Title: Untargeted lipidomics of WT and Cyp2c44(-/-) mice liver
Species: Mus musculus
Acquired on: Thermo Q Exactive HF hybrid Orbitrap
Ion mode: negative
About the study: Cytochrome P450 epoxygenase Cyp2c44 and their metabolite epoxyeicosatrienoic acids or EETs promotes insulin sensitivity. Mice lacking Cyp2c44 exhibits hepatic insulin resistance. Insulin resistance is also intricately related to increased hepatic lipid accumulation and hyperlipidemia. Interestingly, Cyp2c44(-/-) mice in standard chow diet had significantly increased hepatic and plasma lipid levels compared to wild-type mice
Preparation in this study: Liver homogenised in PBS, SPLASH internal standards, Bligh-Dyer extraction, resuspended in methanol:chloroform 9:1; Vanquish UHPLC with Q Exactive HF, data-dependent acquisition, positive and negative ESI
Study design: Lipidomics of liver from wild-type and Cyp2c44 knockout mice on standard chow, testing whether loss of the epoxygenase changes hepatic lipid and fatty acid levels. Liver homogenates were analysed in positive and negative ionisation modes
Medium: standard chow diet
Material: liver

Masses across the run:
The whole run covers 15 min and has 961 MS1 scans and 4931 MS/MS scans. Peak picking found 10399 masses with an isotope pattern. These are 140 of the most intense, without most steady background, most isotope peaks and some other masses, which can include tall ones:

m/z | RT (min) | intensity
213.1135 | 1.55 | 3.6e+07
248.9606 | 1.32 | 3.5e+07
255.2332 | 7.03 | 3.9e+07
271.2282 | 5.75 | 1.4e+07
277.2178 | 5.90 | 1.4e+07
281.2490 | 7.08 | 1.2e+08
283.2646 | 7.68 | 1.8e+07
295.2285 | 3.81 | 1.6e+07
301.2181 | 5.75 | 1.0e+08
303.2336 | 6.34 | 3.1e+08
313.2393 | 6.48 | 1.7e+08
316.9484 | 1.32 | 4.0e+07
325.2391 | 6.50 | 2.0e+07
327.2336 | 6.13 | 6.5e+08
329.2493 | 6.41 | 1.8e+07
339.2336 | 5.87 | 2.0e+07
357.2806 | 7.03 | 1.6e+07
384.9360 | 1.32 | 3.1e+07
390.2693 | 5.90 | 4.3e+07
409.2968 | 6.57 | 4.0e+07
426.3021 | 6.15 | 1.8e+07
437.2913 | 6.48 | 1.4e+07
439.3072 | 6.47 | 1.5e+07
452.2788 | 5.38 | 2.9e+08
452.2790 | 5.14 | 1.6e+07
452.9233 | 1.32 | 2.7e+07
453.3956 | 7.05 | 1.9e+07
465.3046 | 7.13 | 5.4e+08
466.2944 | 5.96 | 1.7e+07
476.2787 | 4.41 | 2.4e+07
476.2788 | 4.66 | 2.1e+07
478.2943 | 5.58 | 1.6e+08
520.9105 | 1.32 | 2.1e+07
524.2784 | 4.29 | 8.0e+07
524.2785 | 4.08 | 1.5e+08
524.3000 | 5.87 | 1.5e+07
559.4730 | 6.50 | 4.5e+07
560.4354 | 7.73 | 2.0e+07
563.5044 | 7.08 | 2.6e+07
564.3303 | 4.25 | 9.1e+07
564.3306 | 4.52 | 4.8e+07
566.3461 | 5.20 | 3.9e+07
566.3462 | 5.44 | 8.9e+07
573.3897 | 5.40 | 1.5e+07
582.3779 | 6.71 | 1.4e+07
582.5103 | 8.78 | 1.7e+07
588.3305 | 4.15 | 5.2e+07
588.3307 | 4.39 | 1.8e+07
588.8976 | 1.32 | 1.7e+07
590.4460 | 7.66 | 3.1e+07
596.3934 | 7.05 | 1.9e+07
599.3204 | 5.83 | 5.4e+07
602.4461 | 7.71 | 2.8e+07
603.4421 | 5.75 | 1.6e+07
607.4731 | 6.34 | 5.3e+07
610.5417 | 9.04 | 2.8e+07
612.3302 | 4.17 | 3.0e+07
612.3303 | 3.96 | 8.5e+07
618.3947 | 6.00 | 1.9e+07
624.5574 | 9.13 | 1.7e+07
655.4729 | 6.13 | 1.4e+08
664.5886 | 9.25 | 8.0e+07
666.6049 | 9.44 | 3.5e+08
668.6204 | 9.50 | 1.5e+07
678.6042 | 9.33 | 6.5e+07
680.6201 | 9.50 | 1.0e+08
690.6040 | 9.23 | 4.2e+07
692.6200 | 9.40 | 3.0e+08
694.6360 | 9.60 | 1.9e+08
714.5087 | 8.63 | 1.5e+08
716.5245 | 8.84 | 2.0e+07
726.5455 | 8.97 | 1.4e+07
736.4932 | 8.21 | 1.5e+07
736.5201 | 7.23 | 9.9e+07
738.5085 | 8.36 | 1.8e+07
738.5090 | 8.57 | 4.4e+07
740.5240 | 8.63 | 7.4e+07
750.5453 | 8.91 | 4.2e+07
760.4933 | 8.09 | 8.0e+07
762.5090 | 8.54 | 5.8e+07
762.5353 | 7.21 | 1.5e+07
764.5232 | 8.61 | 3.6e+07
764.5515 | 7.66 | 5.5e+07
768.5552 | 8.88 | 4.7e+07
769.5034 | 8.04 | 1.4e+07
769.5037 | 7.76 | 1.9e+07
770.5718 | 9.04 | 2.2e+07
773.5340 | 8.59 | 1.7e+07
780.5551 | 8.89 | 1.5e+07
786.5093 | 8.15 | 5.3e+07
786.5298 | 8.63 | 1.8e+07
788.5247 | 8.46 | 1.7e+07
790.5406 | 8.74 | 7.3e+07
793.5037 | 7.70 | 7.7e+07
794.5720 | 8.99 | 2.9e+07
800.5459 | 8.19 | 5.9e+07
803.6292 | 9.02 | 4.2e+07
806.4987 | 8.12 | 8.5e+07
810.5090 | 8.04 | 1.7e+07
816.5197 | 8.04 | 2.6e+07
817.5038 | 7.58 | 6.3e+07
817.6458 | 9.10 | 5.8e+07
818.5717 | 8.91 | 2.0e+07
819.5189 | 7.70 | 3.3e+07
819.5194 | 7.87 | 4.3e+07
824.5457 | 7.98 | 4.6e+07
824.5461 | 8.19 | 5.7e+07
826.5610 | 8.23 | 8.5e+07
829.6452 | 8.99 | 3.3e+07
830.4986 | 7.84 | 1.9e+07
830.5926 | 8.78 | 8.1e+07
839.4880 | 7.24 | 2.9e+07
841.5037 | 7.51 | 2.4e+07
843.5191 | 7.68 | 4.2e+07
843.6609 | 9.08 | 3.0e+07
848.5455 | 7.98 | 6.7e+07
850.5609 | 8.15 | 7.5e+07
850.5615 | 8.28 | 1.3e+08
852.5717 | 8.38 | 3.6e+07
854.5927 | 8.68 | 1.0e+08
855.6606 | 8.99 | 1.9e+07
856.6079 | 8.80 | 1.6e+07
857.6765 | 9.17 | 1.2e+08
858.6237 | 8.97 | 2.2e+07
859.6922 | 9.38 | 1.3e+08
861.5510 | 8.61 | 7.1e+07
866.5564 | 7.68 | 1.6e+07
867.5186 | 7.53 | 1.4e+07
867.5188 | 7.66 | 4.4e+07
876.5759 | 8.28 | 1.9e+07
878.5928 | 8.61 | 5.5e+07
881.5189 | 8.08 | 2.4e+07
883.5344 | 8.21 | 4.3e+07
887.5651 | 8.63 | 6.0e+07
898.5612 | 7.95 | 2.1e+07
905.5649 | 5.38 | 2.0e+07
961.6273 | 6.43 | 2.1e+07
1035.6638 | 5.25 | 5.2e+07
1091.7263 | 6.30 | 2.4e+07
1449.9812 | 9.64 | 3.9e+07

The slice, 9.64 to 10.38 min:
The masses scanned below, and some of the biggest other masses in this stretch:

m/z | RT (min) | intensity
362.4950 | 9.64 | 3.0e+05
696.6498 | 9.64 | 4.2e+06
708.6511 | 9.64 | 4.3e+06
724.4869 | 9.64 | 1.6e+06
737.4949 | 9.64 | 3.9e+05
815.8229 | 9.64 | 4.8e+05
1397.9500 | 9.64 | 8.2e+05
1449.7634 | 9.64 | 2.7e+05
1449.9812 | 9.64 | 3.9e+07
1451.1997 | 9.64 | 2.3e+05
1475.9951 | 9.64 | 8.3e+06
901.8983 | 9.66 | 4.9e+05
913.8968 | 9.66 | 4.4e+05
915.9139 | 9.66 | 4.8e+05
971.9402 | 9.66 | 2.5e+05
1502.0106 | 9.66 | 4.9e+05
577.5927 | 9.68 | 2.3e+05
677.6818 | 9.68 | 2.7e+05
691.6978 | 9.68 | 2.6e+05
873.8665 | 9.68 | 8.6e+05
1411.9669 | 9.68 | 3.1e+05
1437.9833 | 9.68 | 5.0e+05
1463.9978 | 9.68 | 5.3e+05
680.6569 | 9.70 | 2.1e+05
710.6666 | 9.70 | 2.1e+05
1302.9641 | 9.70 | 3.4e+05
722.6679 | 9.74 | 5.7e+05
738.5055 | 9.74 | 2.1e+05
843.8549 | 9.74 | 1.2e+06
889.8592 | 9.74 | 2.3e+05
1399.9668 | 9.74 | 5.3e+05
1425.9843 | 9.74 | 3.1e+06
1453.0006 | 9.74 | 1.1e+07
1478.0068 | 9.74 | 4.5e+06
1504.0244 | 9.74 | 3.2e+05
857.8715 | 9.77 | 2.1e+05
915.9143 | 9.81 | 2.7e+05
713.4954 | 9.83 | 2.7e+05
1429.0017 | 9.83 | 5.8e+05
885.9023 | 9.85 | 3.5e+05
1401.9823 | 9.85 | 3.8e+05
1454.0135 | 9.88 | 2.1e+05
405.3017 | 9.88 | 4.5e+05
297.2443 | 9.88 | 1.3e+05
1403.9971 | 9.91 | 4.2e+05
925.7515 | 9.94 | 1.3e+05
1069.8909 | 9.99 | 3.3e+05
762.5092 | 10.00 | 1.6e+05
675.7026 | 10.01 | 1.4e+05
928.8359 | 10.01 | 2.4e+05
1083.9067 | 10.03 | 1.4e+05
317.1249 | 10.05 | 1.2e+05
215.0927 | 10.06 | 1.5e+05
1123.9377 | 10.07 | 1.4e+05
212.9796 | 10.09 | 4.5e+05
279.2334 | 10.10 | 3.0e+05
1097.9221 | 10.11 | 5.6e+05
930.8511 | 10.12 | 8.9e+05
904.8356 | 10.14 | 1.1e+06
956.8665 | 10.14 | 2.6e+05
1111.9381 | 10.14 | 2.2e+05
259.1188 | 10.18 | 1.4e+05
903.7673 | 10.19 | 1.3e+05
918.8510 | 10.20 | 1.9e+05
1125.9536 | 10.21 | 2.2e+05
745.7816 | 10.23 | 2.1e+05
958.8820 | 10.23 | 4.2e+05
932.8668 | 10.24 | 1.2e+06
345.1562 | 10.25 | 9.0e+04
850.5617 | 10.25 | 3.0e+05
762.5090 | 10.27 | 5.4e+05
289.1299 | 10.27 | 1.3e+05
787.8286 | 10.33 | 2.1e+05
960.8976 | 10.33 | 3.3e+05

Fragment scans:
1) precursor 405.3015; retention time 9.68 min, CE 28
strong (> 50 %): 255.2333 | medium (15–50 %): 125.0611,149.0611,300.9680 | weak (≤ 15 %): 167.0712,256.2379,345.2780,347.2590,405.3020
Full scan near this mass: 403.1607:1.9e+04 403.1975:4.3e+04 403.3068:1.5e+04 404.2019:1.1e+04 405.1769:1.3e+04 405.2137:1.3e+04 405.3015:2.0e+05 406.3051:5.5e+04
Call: Assigned product ions: 347.2590 C22H35O3-, 255.2333 C16H31O2-, 167.0712 C9H11O3-, 149.0611 C9H9O2-, 125.0611 C7H9O2-. The ion is C25H41O4-. Estimated probability 0.99.

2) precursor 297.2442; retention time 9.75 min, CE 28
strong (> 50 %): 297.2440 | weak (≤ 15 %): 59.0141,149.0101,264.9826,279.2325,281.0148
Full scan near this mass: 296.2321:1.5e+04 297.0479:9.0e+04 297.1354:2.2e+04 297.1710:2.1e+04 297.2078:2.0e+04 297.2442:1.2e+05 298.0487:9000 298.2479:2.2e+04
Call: Neutral losses: H2O to 279.2325. The ion is C18H33O3-. The spectrum may be mixed.

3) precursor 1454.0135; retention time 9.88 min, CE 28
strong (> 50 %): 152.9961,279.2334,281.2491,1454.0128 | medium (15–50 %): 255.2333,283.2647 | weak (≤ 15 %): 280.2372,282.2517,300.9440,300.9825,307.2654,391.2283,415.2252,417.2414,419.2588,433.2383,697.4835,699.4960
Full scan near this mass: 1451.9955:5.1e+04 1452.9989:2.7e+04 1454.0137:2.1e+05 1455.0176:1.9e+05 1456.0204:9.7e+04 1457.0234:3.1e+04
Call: Best ion formula, uncertain: C81H147O17P2-. The call may need more than this one scan. Estimated probability 0.68.

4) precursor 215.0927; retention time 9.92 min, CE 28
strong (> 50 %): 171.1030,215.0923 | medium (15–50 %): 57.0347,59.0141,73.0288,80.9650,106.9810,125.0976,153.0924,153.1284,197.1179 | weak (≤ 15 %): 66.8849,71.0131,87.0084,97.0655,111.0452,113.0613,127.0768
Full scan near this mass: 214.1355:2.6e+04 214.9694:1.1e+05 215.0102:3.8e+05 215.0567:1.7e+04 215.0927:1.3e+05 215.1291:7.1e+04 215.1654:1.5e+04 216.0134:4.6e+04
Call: Fragment formulas: 171.1030 C9H15O3-, 153.0924 C9H13O2-, 59.0141 C2H3O2-. The ion is C10H15O5-. Estimated probability 1.00.

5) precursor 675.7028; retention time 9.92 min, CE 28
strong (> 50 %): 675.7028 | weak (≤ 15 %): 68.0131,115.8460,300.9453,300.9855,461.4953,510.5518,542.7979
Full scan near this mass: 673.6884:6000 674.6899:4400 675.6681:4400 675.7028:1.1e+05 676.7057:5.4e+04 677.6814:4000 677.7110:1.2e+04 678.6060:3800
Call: Reads as inorganic or metal-containing ion. Estimated probability 0.65.

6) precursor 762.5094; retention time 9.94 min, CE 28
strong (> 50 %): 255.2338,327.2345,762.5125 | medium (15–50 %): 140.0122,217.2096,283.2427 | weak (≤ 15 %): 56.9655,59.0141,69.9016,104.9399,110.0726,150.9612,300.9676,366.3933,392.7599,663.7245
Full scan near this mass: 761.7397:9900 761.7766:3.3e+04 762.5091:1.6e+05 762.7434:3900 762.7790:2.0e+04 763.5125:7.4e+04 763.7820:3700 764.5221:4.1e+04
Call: Assigned ions: 327.2345 C22H31O2-, 283.2427 C21H31-, 255.2338 C16H31O2-. PE 16:0_22:6, C43H74NO8P, [M-H]-; phosphatidylethanolamine by its class-specific fragments. Chain lengths come from the fragments; sn-positions and double-bond positions are open.

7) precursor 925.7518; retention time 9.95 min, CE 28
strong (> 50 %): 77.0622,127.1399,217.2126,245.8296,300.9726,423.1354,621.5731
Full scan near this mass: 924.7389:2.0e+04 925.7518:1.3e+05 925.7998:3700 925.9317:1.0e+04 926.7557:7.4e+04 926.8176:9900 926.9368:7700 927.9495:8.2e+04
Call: Best ion formula, uncertain: C58H101O8-.

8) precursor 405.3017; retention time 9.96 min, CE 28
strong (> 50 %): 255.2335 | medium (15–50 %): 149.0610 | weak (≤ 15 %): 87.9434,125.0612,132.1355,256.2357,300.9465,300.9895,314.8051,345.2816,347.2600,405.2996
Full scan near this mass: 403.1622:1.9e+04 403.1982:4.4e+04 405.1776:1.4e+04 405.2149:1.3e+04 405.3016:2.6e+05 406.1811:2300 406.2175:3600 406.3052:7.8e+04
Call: The ion is C25H41O4-. Estimated probability 0.99.

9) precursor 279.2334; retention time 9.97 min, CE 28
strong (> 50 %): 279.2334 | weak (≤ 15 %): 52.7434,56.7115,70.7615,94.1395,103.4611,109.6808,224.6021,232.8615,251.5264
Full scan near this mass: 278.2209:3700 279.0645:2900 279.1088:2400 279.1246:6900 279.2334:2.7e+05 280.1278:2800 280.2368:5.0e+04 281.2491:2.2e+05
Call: Best ion formula, uncertain: C18H31O2-. This scan alone may not settle the call.

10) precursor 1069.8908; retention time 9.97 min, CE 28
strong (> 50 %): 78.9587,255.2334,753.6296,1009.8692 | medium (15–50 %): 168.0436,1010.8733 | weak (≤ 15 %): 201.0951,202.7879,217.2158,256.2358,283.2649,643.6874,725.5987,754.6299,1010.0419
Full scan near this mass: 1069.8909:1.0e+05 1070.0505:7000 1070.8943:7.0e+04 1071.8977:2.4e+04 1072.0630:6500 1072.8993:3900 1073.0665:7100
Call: Neutral losses: C2H4O2 to 1009.8692. Best ion formula, uncertain: C62H122N2O9P-. Estimated probability 0.50.
Chance of each structure for C61H122N2O7P [M+HCOO]-: CCCCCCCCCCCCCC=CC(OC(=O)CCCCCCCCCCCCCCC)C(COP(=O)(O)OCC[N+](C)(C)C)NC(=O)CCCCCCCCCCCCCCCCCCCCC 0.07; CCCCCCCCCCCC=CC(OC(=O)CCCCCCCCCCCCCCC)C(COP(=O)(O)OCC[N+](C)(C)C)NC(=O)CCCCCCCCCCCCCCCCCCCCCCC 0.05; something else 0.88

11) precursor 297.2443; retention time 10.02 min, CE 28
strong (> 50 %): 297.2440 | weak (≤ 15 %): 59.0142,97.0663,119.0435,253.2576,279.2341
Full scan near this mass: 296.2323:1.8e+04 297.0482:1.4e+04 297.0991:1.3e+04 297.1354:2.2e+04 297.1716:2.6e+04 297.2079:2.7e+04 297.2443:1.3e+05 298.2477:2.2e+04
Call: The ion is C18H33O3-. Estimated probability 1.00. Likely class: Fatty Acyls.

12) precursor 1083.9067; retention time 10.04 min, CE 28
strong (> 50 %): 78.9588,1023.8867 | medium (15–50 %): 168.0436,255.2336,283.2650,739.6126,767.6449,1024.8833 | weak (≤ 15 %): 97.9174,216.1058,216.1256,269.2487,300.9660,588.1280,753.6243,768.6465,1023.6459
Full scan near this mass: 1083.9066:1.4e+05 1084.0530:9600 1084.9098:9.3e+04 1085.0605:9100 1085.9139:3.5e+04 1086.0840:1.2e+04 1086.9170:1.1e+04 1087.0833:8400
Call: Neutral losses: C2H4O2 to 1023.8867. Ion C63H124N2O9P-, likely [M+HCOO]- of C62H123N2O7P; structure open. Estimated probability 0.73.

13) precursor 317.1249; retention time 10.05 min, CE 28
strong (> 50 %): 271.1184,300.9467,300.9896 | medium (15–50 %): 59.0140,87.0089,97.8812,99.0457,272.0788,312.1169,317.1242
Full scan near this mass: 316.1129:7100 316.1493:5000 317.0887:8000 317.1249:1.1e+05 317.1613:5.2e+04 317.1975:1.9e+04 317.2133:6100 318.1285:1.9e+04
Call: Neutral losses: CH2O2 to 271.1184. The ion is C14H21O8-. This scan alone may not settle the call.

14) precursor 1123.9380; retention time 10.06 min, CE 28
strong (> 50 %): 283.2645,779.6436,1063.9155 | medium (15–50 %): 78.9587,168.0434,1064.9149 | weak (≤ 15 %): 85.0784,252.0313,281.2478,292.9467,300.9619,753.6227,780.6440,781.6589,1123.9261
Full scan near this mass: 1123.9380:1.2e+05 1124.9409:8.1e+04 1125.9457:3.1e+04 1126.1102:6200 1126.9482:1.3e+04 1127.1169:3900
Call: Neutral losses: C2H4O2 to 1063.9155. Fragment formulas: 1063.9155 C64H124N2O7P-, 283.2645 C18H35O2-. Best ion formula, uncertain: C66H128N2O9P-. Estimated probability 0.67.
Chance of each structure for C65H127N2O7P [M+HCOO]-: CCCCCCCCC=CCCCCCCCCCCCCCC(=O)NC(COP(=O)([O-])OCC[N+](C)(C)C)C(C=CCCCCCCCCCCCCC)OC(=O)CCCCCCCCCCCCCCCCC 0.11; CCCCCCCCC=CCCCCCCCCCCCCCCCC(=O)NC(COP(=O)([O-])OCC[N+](C)(C)C)C(C=CCCCCCCCCCCC)OC(=O)CCCCCCCCCCCCCCCCC 0.08; something else 0.81

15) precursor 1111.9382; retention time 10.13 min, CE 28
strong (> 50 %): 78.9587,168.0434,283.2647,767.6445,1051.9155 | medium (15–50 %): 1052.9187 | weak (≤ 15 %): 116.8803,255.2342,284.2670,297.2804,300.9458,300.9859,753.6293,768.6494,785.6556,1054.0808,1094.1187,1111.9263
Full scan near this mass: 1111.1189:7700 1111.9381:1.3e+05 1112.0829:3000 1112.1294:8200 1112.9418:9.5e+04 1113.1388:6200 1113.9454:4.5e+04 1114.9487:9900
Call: Neutral losses: C2H4O2 to 1051.9155. Best ion formula, uncertain: C65H128N2O9P-. Estimated probability 0.58.
Chance of each structure for C64H127N2O7P [M+HCOO]-: CCCCCCCCCCCCC=CC(OC(=O)CCCCCCCCCCCCCCCCC)C(COP(=O)([O-])OCC[N+](C)(C)C)NC(=O)CCCCCCCCCCCCCCCCCCCCCCC 0.25; something else 0.75

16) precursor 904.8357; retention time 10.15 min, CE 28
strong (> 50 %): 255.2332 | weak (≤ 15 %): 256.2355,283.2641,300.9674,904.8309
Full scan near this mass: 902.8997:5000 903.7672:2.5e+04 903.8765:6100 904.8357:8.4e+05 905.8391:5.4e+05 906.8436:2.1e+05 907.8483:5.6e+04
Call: Best ion formula, uncertain: C57H110NO6-. This scan alone may not settle the call. Estimated probability 0.82.

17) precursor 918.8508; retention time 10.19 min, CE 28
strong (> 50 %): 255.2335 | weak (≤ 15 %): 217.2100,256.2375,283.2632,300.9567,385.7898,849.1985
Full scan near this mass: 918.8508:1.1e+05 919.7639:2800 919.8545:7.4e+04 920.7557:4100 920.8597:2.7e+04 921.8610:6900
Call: The ion is C58H112NO6-. This scan alone may not settle the call. Estimated probability 0.92.

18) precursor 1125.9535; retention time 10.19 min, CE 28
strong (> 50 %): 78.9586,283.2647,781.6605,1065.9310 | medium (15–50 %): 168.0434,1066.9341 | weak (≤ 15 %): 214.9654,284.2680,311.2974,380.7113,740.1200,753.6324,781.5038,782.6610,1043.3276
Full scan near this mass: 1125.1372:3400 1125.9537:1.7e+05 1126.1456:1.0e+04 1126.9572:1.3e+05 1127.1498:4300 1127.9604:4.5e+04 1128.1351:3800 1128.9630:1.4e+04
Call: Neutral losses: C2H4O2 to 1065.9310. Tentatively CCCCCCCCCCCCCC=CC(OC(=O)CCCCCCCCCCCCCCCCC)C(COP(=O)([O-])OCC[N+](C)(C)C)NC(=O)CCCCCCCCCCCCCCCCCCCCCCC or a related isomer (C65H129N2O7P, [M+HCOO]-). Estimated probability 0.51.
Chance of each structure for C65H129N2O7P [M+HCOO]-: CCCCCCCCCCCCCC=CC(OC(=O)CCCCCCCCCCCCCCCCC)C(COP(=O)([O-])OCC[N+](C)(C)C)NC(=O)CCCCCCCCCCCCCCCCCCCCCCC 0.16; CCCCCCCCCCCC=CC(OC(=O)CCCCCCCCCCCCCCCCC)C(COP(=O)([O-])OCC[N+](C)(C)C)NC(=O)CCCCCCCCCCCCCCCCCCCCCCCCC 0.07; something else 0.77

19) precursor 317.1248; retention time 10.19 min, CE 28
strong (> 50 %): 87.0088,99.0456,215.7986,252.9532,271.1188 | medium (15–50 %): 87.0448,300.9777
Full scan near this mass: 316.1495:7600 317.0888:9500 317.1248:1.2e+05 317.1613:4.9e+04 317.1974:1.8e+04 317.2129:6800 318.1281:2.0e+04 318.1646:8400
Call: Neutral losses: CH2O2 to 271.1188. Best ion formula, uncertain: C14H21O8-. Estimated probability 0.86.

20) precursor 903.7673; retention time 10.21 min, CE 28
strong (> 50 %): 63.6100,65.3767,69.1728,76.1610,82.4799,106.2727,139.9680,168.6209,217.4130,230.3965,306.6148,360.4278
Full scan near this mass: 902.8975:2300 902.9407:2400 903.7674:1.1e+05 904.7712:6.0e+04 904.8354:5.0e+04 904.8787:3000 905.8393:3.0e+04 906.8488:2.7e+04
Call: Best ion formula, uncertain: C56H103O8-. This scan alone may not settle the call. Some main peaks are unassigned, so the spectrum may be mixed.

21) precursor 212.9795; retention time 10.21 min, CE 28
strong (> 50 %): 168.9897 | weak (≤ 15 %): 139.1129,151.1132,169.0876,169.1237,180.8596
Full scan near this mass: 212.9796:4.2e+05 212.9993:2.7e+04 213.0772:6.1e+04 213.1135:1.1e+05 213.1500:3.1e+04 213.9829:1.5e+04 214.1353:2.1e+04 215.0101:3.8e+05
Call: Neutral losses: CO2 to 168.9897. [M-H]- of C4HF7O2; best candidate, uncertain: PFBA, O=C(O)C(F)(F)C(F)(F)C(F)(F)F. Estimated probability 0.58. Likely class: Alkyl halides.
Chance of each structure for C4HF7O2 [M-H]-: PFBA, O=C(O)C(F)(F)C(F)(F)C(F)(F)F 0.58; something else 0.42

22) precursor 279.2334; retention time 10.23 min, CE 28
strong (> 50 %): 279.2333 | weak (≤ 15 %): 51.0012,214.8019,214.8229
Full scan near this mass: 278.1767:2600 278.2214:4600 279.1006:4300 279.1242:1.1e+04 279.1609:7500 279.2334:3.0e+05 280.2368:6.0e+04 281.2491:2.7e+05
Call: Best ion formula, uncertain: C18H31O2-. May be an in-source fragment.

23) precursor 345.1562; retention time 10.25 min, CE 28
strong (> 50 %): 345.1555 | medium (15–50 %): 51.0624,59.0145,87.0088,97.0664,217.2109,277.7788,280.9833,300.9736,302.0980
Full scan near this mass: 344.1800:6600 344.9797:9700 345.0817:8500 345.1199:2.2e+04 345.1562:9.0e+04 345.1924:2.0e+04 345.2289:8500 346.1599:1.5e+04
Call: Best ion formula, uncertain: C16H25O8-.

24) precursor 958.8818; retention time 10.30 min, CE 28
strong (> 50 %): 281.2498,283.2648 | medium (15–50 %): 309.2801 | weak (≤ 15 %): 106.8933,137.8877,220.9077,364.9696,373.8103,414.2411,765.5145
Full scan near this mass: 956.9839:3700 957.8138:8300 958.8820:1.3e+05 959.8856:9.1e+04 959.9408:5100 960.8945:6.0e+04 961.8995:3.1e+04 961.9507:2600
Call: Best ion formula, uncertain: C61H116NO6-. Estimated probability 0.54.

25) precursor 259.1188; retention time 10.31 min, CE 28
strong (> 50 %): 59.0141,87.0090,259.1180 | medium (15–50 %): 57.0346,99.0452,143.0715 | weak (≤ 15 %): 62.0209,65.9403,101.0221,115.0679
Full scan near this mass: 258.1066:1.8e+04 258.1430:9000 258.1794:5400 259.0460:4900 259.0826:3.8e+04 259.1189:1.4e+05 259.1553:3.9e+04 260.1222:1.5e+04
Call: The ion is C12H19O6-. Estimated probability 1.00.

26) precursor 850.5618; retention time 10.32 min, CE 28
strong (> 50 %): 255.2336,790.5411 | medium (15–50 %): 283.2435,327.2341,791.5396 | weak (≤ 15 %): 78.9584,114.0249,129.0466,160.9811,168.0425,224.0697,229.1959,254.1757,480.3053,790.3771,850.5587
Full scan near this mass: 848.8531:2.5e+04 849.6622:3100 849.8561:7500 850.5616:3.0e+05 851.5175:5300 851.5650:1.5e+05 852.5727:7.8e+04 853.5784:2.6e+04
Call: Level 3: PC 16:0_22:6 | C46H80NO8P | [M+HCOO]-.

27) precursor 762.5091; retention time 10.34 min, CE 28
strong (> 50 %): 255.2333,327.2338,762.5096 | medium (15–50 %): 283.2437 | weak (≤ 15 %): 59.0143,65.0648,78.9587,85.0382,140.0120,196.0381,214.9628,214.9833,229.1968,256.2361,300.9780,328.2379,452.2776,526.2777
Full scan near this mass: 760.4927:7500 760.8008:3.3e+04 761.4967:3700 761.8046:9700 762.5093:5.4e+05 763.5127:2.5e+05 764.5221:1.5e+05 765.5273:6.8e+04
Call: phosphatidylethanolamine; PE 16:0_22:6; C43H74NO8P; [M-H]-.

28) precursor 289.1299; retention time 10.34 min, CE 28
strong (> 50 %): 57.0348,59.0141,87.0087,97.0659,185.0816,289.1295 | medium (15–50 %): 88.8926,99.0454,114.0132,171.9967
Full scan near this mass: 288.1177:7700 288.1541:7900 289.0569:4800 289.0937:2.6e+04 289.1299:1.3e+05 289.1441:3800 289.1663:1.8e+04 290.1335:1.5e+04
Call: Best ion formula, uncertain: C13H21O7-. Estimated probability 0.73.

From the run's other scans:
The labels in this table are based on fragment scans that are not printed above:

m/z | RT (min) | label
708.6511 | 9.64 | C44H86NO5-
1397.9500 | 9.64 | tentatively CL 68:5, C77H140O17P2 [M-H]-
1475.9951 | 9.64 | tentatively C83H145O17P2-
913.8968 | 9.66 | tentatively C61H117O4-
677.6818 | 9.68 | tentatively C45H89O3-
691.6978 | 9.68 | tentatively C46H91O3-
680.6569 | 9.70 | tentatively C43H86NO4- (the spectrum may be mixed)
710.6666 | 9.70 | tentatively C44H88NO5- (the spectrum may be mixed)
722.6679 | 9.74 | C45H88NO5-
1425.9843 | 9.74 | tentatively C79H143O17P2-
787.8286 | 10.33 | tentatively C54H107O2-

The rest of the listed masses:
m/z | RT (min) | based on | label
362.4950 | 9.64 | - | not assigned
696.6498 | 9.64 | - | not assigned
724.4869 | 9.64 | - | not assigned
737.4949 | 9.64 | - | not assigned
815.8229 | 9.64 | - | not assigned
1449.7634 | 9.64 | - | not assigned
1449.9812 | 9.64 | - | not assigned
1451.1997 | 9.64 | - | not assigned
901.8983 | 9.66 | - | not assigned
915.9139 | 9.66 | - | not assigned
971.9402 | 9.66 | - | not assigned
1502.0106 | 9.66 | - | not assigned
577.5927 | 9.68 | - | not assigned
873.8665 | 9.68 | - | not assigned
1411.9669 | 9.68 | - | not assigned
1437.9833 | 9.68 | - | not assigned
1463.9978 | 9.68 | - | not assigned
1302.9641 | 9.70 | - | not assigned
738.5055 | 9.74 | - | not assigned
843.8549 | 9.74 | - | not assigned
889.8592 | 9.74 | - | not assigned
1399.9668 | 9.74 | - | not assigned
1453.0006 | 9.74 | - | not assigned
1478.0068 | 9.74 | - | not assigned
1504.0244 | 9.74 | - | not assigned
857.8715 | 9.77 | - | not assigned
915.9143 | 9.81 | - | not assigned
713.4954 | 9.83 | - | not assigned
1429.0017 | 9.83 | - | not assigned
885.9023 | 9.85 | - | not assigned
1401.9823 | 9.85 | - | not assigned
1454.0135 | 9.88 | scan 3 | tentatively C81H147O17P2-
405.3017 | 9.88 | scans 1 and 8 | C25H41O4-
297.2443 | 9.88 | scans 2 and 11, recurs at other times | probably C18H33O3- (the spectrum may be mixed) (perhaps background, or a peak's tail)
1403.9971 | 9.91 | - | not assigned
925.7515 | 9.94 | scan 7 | tentatively C58H101O8-
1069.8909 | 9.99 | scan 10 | tentatively C62H122N2O9P-
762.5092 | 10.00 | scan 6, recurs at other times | PE 16:0_22:6, C43H74NO8P [M-H]- (perhaps background, or a peak's tail)
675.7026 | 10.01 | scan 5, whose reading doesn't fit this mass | not assigned
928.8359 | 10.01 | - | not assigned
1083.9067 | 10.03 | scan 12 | probably C62H123N2O7P [M+HCOO]-
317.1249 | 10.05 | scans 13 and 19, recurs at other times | probably C14H21O8- (perhaps background, or a peak's tail)
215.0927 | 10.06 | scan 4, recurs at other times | C10H15O5- (perhaps background, or a peak's tail)
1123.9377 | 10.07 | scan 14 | tentatively C66H128N2O9P-
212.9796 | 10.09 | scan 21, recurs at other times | tentatively PFBA, C4HF7O2 [M-H]-, usually a lab contaminant (perhaps background, or a peak's tail)
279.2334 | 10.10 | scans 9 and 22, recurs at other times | tentatively C18H31O2- (perhaps background, or a peak's tail)
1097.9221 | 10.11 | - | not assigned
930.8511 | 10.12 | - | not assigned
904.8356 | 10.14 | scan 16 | tentatively C57H110NO6-
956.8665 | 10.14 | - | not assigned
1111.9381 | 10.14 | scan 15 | tentatively C65H128N2O9P-
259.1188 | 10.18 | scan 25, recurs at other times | C12H19O6- (perhaps background, or a peak's tail)
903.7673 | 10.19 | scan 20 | tentatively C56H103O8- (the spectrum may be mixed)
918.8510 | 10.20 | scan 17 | probably C58H112NO6-
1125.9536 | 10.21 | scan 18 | tentatively CCCCCCCCCCCCCC=CC(OC(=O)CCCCCCCCCCCCCCCCC)C(COP(=O)([O-])OCC[N+](C)(C)C)NC(=O)CCCCCCCCCCCCCCCCCCCCCCC or an isomer, C65H129N2O7P [M+HCOO]-
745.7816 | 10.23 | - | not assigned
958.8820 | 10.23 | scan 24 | tentatively C61H116NO6-
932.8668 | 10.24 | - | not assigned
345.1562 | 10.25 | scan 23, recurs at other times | tentatively C16H25O8- (perhaps background, or a peak's tail)
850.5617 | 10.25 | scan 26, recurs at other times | PC 16:0_22:6, C46H80NO8P [M+HCOO]- (perhaps background, or a peak's tail)
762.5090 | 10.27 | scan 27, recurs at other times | PE 16:0_22:6, C43H74NO8P [M-H]- (perhaps background, or a peak's tail)
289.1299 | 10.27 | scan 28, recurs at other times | tentatively C13H21O7- (perhaps background, or a peak's tail)
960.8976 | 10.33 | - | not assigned